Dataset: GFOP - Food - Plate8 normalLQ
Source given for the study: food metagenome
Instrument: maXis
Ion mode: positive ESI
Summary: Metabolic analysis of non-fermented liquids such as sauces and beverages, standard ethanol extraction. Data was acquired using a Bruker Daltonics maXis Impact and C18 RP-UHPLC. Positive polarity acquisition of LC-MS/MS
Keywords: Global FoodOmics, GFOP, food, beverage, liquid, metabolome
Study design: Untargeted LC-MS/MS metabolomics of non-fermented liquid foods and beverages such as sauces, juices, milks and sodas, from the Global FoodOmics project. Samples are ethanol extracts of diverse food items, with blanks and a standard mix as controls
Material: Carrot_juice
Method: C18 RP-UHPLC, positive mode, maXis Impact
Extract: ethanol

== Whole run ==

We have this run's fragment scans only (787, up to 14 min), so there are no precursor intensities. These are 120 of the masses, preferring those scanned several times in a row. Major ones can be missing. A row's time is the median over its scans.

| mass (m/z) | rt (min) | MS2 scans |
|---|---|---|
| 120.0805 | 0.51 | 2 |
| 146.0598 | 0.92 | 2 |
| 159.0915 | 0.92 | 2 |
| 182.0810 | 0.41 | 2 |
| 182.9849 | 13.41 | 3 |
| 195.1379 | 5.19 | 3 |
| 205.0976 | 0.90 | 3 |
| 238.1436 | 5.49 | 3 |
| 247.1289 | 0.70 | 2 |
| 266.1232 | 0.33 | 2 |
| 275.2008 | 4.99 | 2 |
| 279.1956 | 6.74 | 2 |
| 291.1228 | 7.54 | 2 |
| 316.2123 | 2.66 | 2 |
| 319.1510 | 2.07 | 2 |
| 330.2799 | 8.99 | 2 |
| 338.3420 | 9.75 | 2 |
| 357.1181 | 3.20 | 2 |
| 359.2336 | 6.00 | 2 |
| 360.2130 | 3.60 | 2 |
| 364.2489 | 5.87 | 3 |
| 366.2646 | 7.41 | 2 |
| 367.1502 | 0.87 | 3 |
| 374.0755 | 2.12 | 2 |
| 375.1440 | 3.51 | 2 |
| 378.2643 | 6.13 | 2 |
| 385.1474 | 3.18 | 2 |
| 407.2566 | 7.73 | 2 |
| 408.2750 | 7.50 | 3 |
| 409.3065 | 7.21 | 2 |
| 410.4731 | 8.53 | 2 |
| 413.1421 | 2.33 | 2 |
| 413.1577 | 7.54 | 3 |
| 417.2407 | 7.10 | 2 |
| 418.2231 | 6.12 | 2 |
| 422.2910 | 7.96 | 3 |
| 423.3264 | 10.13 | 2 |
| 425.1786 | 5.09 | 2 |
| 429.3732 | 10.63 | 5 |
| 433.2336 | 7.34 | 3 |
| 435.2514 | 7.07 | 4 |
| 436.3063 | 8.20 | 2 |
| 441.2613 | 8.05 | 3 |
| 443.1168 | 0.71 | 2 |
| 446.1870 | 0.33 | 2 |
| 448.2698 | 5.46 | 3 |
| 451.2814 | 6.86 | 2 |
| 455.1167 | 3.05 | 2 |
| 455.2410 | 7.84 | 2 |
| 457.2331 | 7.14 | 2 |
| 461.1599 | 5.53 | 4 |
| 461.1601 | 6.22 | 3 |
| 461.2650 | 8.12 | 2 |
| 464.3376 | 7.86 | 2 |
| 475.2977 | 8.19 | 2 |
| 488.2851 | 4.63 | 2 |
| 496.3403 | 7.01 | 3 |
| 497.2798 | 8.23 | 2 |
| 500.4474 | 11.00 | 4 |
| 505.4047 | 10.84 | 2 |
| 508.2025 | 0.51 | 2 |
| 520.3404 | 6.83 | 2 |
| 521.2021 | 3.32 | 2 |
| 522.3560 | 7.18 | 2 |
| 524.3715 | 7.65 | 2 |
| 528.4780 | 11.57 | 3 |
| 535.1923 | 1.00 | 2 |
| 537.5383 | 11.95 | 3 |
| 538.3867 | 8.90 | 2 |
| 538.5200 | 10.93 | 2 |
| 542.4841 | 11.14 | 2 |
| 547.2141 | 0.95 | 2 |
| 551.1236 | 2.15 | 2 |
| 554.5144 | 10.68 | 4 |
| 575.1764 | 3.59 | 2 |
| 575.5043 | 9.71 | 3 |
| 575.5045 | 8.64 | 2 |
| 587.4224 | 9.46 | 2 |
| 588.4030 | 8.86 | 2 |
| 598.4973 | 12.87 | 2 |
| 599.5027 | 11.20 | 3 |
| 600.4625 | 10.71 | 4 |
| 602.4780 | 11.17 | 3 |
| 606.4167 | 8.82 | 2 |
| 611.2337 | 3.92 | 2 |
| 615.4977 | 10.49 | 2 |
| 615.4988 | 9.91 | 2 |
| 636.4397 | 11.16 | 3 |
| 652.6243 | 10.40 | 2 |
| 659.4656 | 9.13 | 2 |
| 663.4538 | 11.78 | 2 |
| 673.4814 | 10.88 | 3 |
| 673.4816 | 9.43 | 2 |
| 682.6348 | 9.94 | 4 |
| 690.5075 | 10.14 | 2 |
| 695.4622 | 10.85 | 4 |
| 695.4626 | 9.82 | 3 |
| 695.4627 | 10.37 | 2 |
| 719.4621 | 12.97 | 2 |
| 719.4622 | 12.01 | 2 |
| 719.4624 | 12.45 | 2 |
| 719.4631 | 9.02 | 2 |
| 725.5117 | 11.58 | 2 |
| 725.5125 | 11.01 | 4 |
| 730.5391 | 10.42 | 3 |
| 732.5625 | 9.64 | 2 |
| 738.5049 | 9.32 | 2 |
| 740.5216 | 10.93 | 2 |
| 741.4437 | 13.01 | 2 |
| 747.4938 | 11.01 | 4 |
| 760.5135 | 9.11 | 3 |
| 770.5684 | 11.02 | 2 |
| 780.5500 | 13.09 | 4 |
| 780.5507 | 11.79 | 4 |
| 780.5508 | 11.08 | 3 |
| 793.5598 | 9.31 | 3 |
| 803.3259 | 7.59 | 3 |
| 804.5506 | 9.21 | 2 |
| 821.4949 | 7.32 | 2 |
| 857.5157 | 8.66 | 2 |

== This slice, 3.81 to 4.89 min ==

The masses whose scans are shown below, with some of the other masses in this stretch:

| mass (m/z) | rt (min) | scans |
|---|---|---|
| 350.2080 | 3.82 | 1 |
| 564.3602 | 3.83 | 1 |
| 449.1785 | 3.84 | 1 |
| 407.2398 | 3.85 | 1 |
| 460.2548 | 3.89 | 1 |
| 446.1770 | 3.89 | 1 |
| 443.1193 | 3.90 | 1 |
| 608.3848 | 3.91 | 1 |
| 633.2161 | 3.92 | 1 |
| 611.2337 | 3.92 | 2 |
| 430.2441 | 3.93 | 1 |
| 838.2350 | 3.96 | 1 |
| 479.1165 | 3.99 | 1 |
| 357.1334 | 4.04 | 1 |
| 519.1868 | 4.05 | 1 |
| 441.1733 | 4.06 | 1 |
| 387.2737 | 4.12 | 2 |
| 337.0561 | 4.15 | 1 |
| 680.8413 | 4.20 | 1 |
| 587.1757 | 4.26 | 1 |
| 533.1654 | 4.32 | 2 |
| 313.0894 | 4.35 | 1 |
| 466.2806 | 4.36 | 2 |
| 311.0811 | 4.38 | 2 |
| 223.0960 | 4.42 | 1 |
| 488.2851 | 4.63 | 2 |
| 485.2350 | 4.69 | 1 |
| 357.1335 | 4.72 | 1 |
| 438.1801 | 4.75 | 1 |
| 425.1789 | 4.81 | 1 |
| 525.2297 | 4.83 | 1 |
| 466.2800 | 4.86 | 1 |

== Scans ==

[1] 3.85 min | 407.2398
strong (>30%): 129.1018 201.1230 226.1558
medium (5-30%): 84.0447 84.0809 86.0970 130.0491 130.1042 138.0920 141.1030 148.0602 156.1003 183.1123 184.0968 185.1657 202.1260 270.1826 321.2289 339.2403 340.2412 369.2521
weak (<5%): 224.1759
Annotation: Small ions: 130.0491 C5H8NO3+, 86.0970 C5H12N+, 84.0809 C5H10N+, 84.0447 C4H6NO+.

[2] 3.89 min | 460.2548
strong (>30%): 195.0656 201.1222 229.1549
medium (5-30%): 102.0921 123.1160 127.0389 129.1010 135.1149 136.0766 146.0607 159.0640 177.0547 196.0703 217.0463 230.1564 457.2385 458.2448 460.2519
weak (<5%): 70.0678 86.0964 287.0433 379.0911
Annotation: Small ions: 127.0389 C6H7O3+, 123.1160 C9H15+.

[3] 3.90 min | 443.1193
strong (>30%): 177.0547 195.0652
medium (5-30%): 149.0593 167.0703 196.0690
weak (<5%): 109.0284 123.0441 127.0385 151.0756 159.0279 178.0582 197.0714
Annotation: Ion C19H23O12+, likely [M+H]+ of C19H22O12; structure open. Estimated probability 0.85.
Candidates for C19H22O12 [M+H]+, with the chance of each: C=CC1C2=CCOC(=O)C2=COC1OC1OC(COC(=O)CC(=O)O)C(O)C(O)C1O (in silico): 20%; not listed: 80%
Peak formulas, by exact mass: 195.0652 C10H11O4+; 177.0547 C10H9O3+; 167.0703 C9H11O3+; 149.0593 C9H9O2+

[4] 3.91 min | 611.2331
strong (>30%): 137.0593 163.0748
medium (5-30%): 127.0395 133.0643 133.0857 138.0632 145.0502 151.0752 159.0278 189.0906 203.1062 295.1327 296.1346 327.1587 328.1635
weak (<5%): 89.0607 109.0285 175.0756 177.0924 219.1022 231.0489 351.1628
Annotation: Ion C29H39O14+, likely [M+H]+ of C29H38O14; structure open. Estimated probability 0.94. Likely class: Lignan glycosides.
Candidates for C29H38O14 [M+H]+, with the chance of each: COc1cc(CC(CO)C(COC2OC(COC(=O)CC(=O)O)C(O)C(O)C2O)Cc2ccc(O)c(OC)c2)ccc1O (in silico): 18%; not listed: 82%
Peak formulas, by exact mass: 327.1587 C20H23O4+; 295.1327 C19H19O3+; 231.0489 C9H11O7+; 203.1062 C13H15O2+; 189.0906 C12H13O2+; 175.0756 C11H11O2+; 163.0748 C10H11O2+; 159.0278 C6H7O5+; 151.0752 C9H11O2+; 145.0502 C6H9O4+; 137.0593 C8H9O2+; 133.0857 C6H13O3+; 133.0643 C9H9O+; 127.0395 C6H7O3+

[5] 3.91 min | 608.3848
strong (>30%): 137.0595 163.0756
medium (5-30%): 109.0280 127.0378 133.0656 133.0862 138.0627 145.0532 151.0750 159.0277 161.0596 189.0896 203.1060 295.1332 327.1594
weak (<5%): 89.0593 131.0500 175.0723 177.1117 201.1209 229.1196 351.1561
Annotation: [M+NH4]+ of C26H54O14, probably HO-PEG13-OH, OCCOCCOCCOCCOCCOCCOCCOCCOCCOCCOCCOCCOCCO. A better scan would help confirm this. Estimated probability 0.78.
Candidates for C26H54O14 [M+NH4]+, with the chance of each: HO-PEG13-OH, OCCOCCOCCOCCOCCOCCOCCOCCOCCOCCOCCOCCOCCO: 78%; not listed: 22%
Peak formulas, by exact mass: 327.1594 C20H23O4+; 295.1332 C19H19O3+; 203.1060 C13H15O2+; 177.1117 C8H17O4+; 163.0756 C10H11O2+; 161.0596 C10H9O2+; 159.0277 C6H7O5+; 151.0750 C9H11O2+; 137.0595 C8H9O2+; 133.0862 C6H13O3+; 133.0656 C9H9O+; 109.0280 C6H5O2+

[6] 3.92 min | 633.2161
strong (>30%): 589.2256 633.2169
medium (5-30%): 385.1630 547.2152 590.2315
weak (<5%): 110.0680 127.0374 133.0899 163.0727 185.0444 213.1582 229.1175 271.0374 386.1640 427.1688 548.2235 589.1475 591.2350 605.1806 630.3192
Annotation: Appears at about the same time as scan 4, and together they fit one molecule, C29H38O14, as [M+H]+ there and [M+Na]+ here. So this ion is probably C29H38NaO14+.
Candidates for C29H38O14 [M+Na]+, with the chance of each: COc1cc(CC(CO)C(CO)Cc2ccc(OC3OC(COC(=O)CC(=O)O)C(O)C(O)C3O)c(OC)c2)ccc1O (in silico): 12%; not listed: 88%
Peak formulas, by exact mass: 633.2169 C29H38NaO14+ precursor; 605.1806 C27H34NaO14+ loss of C2H4; 589.2256 C28H38NaO12+ loss of CO2; 547.2152 C26H36NaO11+ loss of C3H2O3; 185.0444 C8H9O5+; 163.0727 C8H12NaO2+; 127.0374 C4H8NaO3+

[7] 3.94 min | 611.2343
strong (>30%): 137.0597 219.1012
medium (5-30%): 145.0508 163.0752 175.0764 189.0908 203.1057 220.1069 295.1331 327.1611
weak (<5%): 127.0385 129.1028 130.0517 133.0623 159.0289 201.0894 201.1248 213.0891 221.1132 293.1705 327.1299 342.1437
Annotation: Ion C29H39O14+, likely [M+H]+ of C29H38O14; structure open. Estimated probability 0.98.
Candidates for C29H38O14 [M+H]+, with the chance of each: COc1cc(CC(CO)C(COC2OC(COC(=O)CC(=O)O)C(O)C(O)C2O)Cc2ccc(O)c(OC)c2)ccc1O (in silico): 17%; not listed: 83%
Peak formulas, by exact mass: 295.1331 C19H19O3+; 219.1012 C13H15O3+; 203.1057 C13H15O2+; 189.0908 C12H13O2+; 163.0752 C10H11O2+; 159.0289 C6H7O5+; 137.0597 C8H9O2+; 127.0385 C6H7O3+

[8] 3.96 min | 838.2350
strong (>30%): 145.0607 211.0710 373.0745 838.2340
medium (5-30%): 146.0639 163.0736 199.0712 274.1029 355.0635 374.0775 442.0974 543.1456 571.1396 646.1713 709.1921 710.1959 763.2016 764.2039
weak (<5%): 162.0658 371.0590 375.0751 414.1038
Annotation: Neutral losses: C2H5NO2 to 763.2016, C5H7NO3 to 709.1921. Small ions: 145.0607 C5H9N2O3+.

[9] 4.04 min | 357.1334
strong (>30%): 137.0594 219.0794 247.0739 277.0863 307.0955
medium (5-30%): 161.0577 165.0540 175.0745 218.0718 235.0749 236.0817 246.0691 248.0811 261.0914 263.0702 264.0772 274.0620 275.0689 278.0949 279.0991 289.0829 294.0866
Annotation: Ion formula C20H21O6+; adduct and structure open. May be an in-source fragment. Estimated probability 1.00.
Peak formulas, by exact mass: 307.0955 C19H15O4+; 277.0863 C18H13O3+; 275.0689 C18H11O3+; 274.0620 C18H10O3+•; 264.0772 C17H12O3+•; 263.0702 C17H11O3+; 261.0914 C18H13O2+; 247.0739 C17H11O2+; 235.0749 C16H11O2+ loss of C4H10O4; 219.0794 C16H11O+ loss of C4H10O5; 218.0718 C16H10O+•; 175.0745 C11H11O2+ loss of C9H10O4; 165.0540 C9H9O3+ loss of C11H12O3; 137.0594 C8H9O2+

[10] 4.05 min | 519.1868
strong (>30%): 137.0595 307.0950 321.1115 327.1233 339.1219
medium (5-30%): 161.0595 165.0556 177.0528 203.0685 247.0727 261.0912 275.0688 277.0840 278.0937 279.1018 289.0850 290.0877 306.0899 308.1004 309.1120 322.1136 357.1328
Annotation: Tentatively COc1cc(C2Oc3c(OC)cc(C=CC=O)cc3C2COC2OC(CO)C(O)C(O)C2O)ccc1O or a related isomer (C26H30O11, [M+H]+). Estimated probability 0.51. Likely class: 2-arylbenzofuran flavonoids.
Candidates for C26H30O11 [M+H]+, with the chance of each: COc1cc(C2Oc3c(OC)cc(C=CC=O)cc3C2COC2OC(CO)C(O)C(O)C2O)ccc1O: 19%; not listed: 81%
Peak formulas, by exact mass: 357.1328 C20H21O6+ loss of C6H10O5; 339.1219 C20H19O5+ loss of C6H12O6; 327.1233 C19H19O5+ loss of C7H12O6; 321.1115 C20H17O4+ loss of C6H14O7; 309.1120 C19H17O4+; 307.0950 C19H15O4+; 279.1018 C18H15O3+; 278.0937 C18H14O3+•; 275.0688 C18H11O3+; 261.0912 C18H13O2+; 161.0595 C10H9O2+; 137.0595 C8H9O2+

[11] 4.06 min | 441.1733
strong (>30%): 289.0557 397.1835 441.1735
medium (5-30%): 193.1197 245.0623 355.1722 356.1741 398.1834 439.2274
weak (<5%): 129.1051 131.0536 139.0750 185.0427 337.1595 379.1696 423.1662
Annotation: Ion C19H30NaO10+, likely [M+Na]+ of C19H30O10; structure open. Estimated probability 0.91.
Peak formulas, by exact mass: 441.1735 C19H30NaO10+ precursor; 397.1835 C18H30NaO8+ loss of CO2; 355.1722 C16H28NaO7+ loss of C3H2O3; 289.0557 C11H13O9+ loss of C8H17NaO; 245.0623 C8H14NaO7+ loss of C11H16O3; 193.1197 C10H18NaO2+; 185.0427 C6H10NaO5+

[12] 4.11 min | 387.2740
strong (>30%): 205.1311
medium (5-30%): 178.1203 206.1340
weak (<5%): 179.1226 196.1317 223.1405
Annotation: Ion formula C20H36N4NaO2+; adduct and structure open. Estimated probability 0.98.
Peak formulas, by exact mass: 205.1311 C10H18N2NaO+ loss of C10H18N2O; 178.1203 C9H17NNaO+

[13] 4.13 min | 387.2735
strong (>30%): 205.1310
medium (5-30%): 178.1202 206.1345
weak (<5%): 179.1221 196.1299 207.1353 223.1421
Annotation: Ion formula C20H36N4NaO2+; adduct and structure open. Estimated probability 0.98.
Peak formulas, by exact mass: 205.1310 C10H18N2NaO+ loss of C10H18N2O; 178.1202 C9H17NNaO+

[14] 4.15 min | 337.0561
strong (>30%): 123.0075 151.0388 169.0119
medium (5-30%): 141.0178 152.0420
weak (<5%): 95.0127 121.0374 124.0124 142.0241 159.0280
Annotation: Tentative composition C15H13O9+. Estimated probability 0.65.
Peak formulas, by exact mass: 151.0388 C8H7O3+ loss of C7H6O6; 141.0178 C6H5O4+ loss of C9H8O5; 95.0127 C5H3O2+

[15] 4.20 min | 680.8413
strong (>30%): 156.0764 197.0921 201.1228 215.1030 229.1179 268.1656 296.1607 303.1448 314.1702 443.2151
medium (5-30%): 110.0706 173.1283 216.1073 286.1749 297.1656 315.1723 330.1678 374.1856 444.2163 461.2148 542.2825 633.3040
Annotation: Small ions: 173.1283 C8H17N2O2+, 156.0764 C6H10N3O2+, 110.0706 C5H8N3+.

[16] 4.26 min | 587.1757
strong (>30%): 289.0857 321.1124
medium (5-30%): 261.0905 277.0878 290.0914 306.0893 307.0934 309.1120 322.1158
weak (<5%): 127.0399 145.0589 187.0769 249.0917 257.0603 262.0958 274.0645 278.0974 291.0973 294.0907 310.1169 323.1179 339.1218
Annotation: Ion formula C29H31O13+; adduct and structure open. Estimated probability 0.98.
Peak formulas, by exact mass: 321.1124 C20H17O4+; 309.1120 C19H17O4+; 289.0857 C19H13O3+; 261.0905 C18H13O2+; 249.0917 C17H13O2+

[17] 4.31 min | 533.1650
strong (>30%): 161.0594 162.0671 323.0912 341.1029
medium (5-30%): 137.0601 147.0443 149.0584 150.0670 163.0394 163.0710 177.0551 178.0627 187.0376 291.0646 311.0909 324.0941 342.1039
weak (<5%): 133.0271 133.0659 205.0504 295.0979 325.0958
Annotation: Ion C26H29O12+, likely [M+H]+ of C26H28O12; structure open. Estimated probability 0.91.
Peak formulas, by exact mass: 341.1029 C19H17O6+ loss of C7H12O6; 323.0912 C19H15O5+; 311.0909 C18H15O5+; 291.0646 C18H11O4+; 177.0551 C10H9O3+; 163.0394 C9H7O3+; 162.0671 C10H10O2+•; 161.0594 C10H9O2+; 150.0670 C9H10O2+•; 147.0443 C9H7O2+; 137.0601 C8H9O2+

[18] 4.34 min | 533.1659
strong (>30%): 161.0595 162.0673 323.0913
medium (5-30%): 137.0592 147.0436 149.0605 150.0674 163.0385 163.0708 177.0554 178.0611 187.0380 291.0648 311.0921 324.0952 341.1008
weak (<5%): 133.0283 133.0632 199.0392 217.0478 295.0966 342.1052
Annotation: Ion C26H29O12+, likely [M+H]+ of C26H28O12; structure open. Estimated probability 0.91.
Peak formulas, by exact mass: 341.1008 C19H17O6+ loss of C7H12O6; 323.0913 C19H15O5+; 311.0921 C18H15O5+; 291.0648 C18H11O4+; 187.0380 C11H7O3+; 177.0554 C10H9O3+; 163.0385 C9H7O3+; 162.0673 C10H10O2+•; 161.0595 C10H9O2+; 150.0674 C9H10O2+•; 149.0605 C9H9O2+; 147.0436 C9H7O2+; 137.0592 C8H9O2+; 133.0283 C8H5O2+

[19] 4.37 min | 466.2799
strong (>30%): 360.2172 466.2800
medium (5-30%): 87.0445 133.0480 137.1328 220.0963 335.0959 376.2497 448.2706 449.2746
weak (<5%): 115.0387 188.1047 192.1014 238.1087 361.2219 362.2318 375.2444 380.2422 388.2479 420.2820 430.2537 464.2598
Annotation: Small ions: 137.1328 C10H17+, 115.0387 C5H7O3+, 87.0445 C4H7O2+.

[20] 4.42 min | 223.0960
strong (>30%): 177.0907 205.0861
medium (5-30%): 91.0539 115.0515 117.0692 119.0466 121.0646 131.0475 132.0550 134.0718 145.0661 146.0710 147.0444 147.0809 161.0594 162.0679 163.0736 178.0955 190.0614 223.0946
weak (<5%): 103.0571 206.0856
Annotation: Ion C12H15O4+, likely [M+H]+ of C12H14O4; structure open. Estimated probability 0.99.
Candidates for C12H14O4 [M+H]+, with the chance of each: dimecrotic acid, COc1ccc(C(C)=CC(=O)O)c(OC)c1: 34%; 3-ethyl-5,7-dimethoxy-3H-2-benzofuran-1-one, CCC1OC(=O)c2c(OC)cc(OC)cc21: 9%; COc1cc2c(c(OC)c1)C(=O)OC(C)C2: 5%; 5,7-dimethoxy-3,3-dimethyl-2-benzofuran-1-one, COc1cc(OC)c2c(c1)C(C)(C)OC2=O: 3%; not listed: 49%
Peak formulas, by exact mass: 223.0946 C12H15O4+ precursor; 205.0861 C12H13O3+ loss of H2O; 190.0614 C11H10O3+•; 177.0907 C11H13O2+ loss of CH2O2; 162.0679 C10H10O2+•; 161.0594 C10H9O2+ loss of C2H6O2; 147.0809 C10H11O+ loss of C2H4O3; 147.0444 C9H7O2+ loss of C3H8O2; 121.0646 C8H9O+ loss of C4H6O3; 117.0692 C9H9+ loss of C3H6O4; 91.0539 C7H7+ loss of C5H8O4

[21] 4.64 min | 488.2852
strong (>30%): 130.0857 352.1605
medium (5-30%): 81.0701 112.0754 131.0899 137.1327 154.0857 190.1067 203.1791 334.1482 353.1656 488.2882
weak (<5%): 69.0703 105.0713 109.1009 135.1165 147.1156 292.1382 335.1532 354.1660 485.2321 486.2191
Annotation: Tentative formulas, best first: C24H42NO9+, score 0.63. Assuming C24H42NO9+: assigned product ions: 352.1605 C14H26NO9+, 334.1482 C14H24NO8+, 203.1791 C15H23+, 190.1067 C8H16NO4+, 154.0857 C8H12NO2+, 137.1327 C10H17+, 135.1165 C10H15+, 81.0701 C6H9+.

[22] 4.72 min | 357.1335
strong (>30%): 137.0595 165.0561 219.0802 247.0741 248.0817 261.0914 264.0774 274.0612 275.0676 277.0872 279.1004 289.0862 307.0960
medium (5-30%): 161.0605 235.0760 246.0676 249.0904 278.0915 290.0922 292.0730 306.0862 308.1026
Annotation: Tentatively Balanophonin, COc1cc(C2Oc3c(OC)cc(C=CC=O)cc3C2CO)ccc1O or a related isomer (C20H20O6, [M+H]+). Estimated probability 0.51.
Candidates for C20H20O6 [M+H]+, with the chance of each: Balanophonin, COc1cc(C2Oc3c(OC)cc(C=CC=O)cc3C2CO)ccc1O: 25%; COc1cc2c(cc1O)-c1c(OC)cc(C=CC=O)cc1C(CO)C2O: 4%; not listed: 71%
Peak formulas, by exact mass: 308.1026 C19H16O4+•; 307.0960 C19H15O4+; 292.0730 C18H12O4+•; 289.0862 C19H13O3+; 279.1004 C18H15O3+ loss of C2H6O3; 274.0612 C18H10O3+•; 264.0774 C17H12O3+•; 261.0914 C18H13O2+; 249.0904 C17H13O2+ loss of C3H8O4; 248.0817 C17H12O2+•; 247.0741 C17H11O2+; 246.0676 C17H10O2+•; 235.0760 C16H11O2+ loss of C4H10O4; 219.0802 C16H11O+ loss of C4H10O5; 161.0605 C10H9O2+ loss of C10H12O4; 137.0595 C8H9O2+

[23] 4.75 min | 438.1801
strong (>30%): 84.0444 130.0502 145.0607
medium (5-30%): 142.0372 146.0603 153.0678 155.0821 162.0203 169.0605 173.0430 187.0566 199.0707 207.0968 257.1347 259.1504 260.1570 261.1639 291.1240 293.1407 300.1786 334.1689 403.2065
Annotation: Small ions: 169.0605 C7H9N2O3+, 145.0607 C5H9N2O3+, 130.0502 C5H8NO3+, 84.0444 C4H6NO+.

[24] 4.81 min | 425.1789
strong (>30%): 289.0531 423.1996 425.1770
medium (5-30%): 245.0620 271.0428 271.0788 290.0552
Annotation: Ion C19H30NaO9+, likely [M+Na]+ of C19H30O9; structure open. Estimated probability 0.96.
Peak formulas, by exact mass: 425.1770 C19H30NaO9+ precursor; 289.0531 C9H14NaO9+ loss of C10H16; 271.0788 C10H16NaO7+ loss of C9H14O2; 271.0428 C9H12NaO8+ loss of C10H18O; 245.0620 C8H14NaO7+ loss of C11H16O2

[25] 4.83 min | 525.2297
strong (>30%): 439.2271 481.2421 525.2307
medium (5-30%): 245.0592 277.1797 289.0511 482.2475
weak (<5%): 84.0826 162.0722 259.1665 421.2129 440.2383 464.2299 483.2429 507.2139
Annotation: Tentative composition C24H38NaO11+. This spectrum alone may not be enough to confirm it. Estimated probability 0.78.
Peak formulas, by exact mass: 525.2307 C24H38NaO11+ precursor; 481.2421 C23H38NaO9+ loss of CO2; 277.1797 C17H25O3+; 259.1665 C15H24NaO2+; 245.0592 C17H9O2+

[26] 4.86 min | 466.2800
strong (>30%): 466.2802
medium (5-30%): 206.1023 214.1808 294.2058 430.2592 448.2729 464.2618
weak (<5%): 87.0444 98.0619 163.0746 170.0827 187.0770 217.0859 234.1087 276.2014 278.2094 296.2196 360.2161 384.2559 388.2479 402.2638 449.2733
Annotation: Ion formula C25H40NO7+; adduct and structure open. Estimated probability 0.94.
Peak formulas, by exact mass: 466.2802 C25H40NO7+ precursor; 430.2592 C25H36NO5+ loss of 2 H2O; 402.2638 C24H36NO4+ loss of CH2O2 + H2O; 388.2479 C23H34NO4+ loss of C2H6O3; 360.2161 C21H30NO4+ loss of C4H10O3; 294.2058 C17H28NO3+ loss of C8H12O4; 217.0859 C13H13O3+; 214.1808 C12H24NO2+; 206.1023 C8H16NO5+; 163.0746 C10H11O2+; 87.0444 C4H7O2+

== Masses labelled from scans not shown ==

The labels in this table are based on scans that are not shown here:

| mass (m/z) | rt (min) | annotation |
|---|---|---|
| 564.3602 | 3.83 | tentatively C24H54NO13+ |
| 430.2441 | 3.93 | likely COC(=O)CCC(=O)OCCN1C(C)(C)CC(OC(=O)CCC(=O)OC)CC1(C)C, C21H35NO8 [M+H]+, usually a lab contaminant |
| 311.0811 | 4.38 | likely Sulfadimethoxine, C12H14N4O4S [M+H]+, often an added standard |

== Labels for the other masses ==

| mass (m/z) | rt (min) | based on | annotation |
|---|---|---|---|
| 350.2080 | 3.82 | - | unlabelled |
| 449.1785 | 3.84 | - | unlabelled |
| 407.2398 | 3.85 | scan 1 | unlabelled |
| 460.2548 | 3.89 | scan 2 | unlabelled |
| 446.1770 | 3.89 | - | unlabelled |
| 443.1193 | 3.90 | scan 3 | probably C19H22O12 [M+H]+ |
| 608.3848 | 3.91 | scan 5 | likely HO-PEG13-OH, C26H54O14 [M+NH4]+, usually a lab contaminant |
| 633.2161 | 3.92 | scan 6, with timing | probably [M+Na]+ of the molecule that gives 611.2337 (C29H38O14) |
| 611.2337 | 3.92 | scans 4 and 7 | probably C29H38O14 [M+H]+ |
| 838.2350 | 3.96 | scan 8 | unlabelled |
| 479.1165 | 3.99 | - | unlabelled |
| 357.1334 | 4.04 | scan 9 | C20H21O6+ |
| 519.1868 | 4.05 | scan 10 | tentatively COc1cc(C2Oc3c(OC)cc(C=CC=O)cc3C2COC2OC(CO)C(O)C(O)C2O)ccc1O or an isomer, C26H30O11 [M+H]+ |
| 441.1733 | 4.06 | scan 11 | probably C19H30O10 [M+Na]+ |
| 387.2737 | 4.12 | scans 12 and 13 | C20H36N4NaO2+ |
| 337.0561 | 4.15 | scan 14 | tentatively C15H13O9+ |
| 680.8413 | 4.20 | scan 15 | unlabelled |
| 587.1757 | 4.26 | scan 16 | C29H31O13+ |
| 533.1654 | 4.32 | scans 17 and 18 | probably C26H28O12 [M+H]+ |
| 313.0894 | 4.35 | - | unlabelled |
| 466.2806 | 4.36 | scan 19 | unlabelled |
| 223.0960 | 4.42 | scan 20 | probably C12H14O4 [M+H]+ |
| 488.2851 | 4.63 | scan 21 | unlabelled |
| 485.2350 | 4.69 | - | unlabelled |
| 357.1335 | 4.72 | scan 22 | tentatively Balanophonin or an isomer, C20H20O6 [M+H]+ |
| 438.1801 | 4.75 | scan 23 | unlabelled |
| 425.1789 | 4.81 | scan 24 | probably C19H30O9 [M+Na]+ |
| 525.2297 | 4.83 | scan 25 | tentatively C24H38NaO11+ |
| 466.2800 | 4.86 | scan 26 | C25H40NO7+ |

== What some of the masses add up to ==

- At 3.92 min, 2 masses probably come from one molecule, C29H38O14: 611.2337 [M+H]+ and 633.2161 [M+Na]+.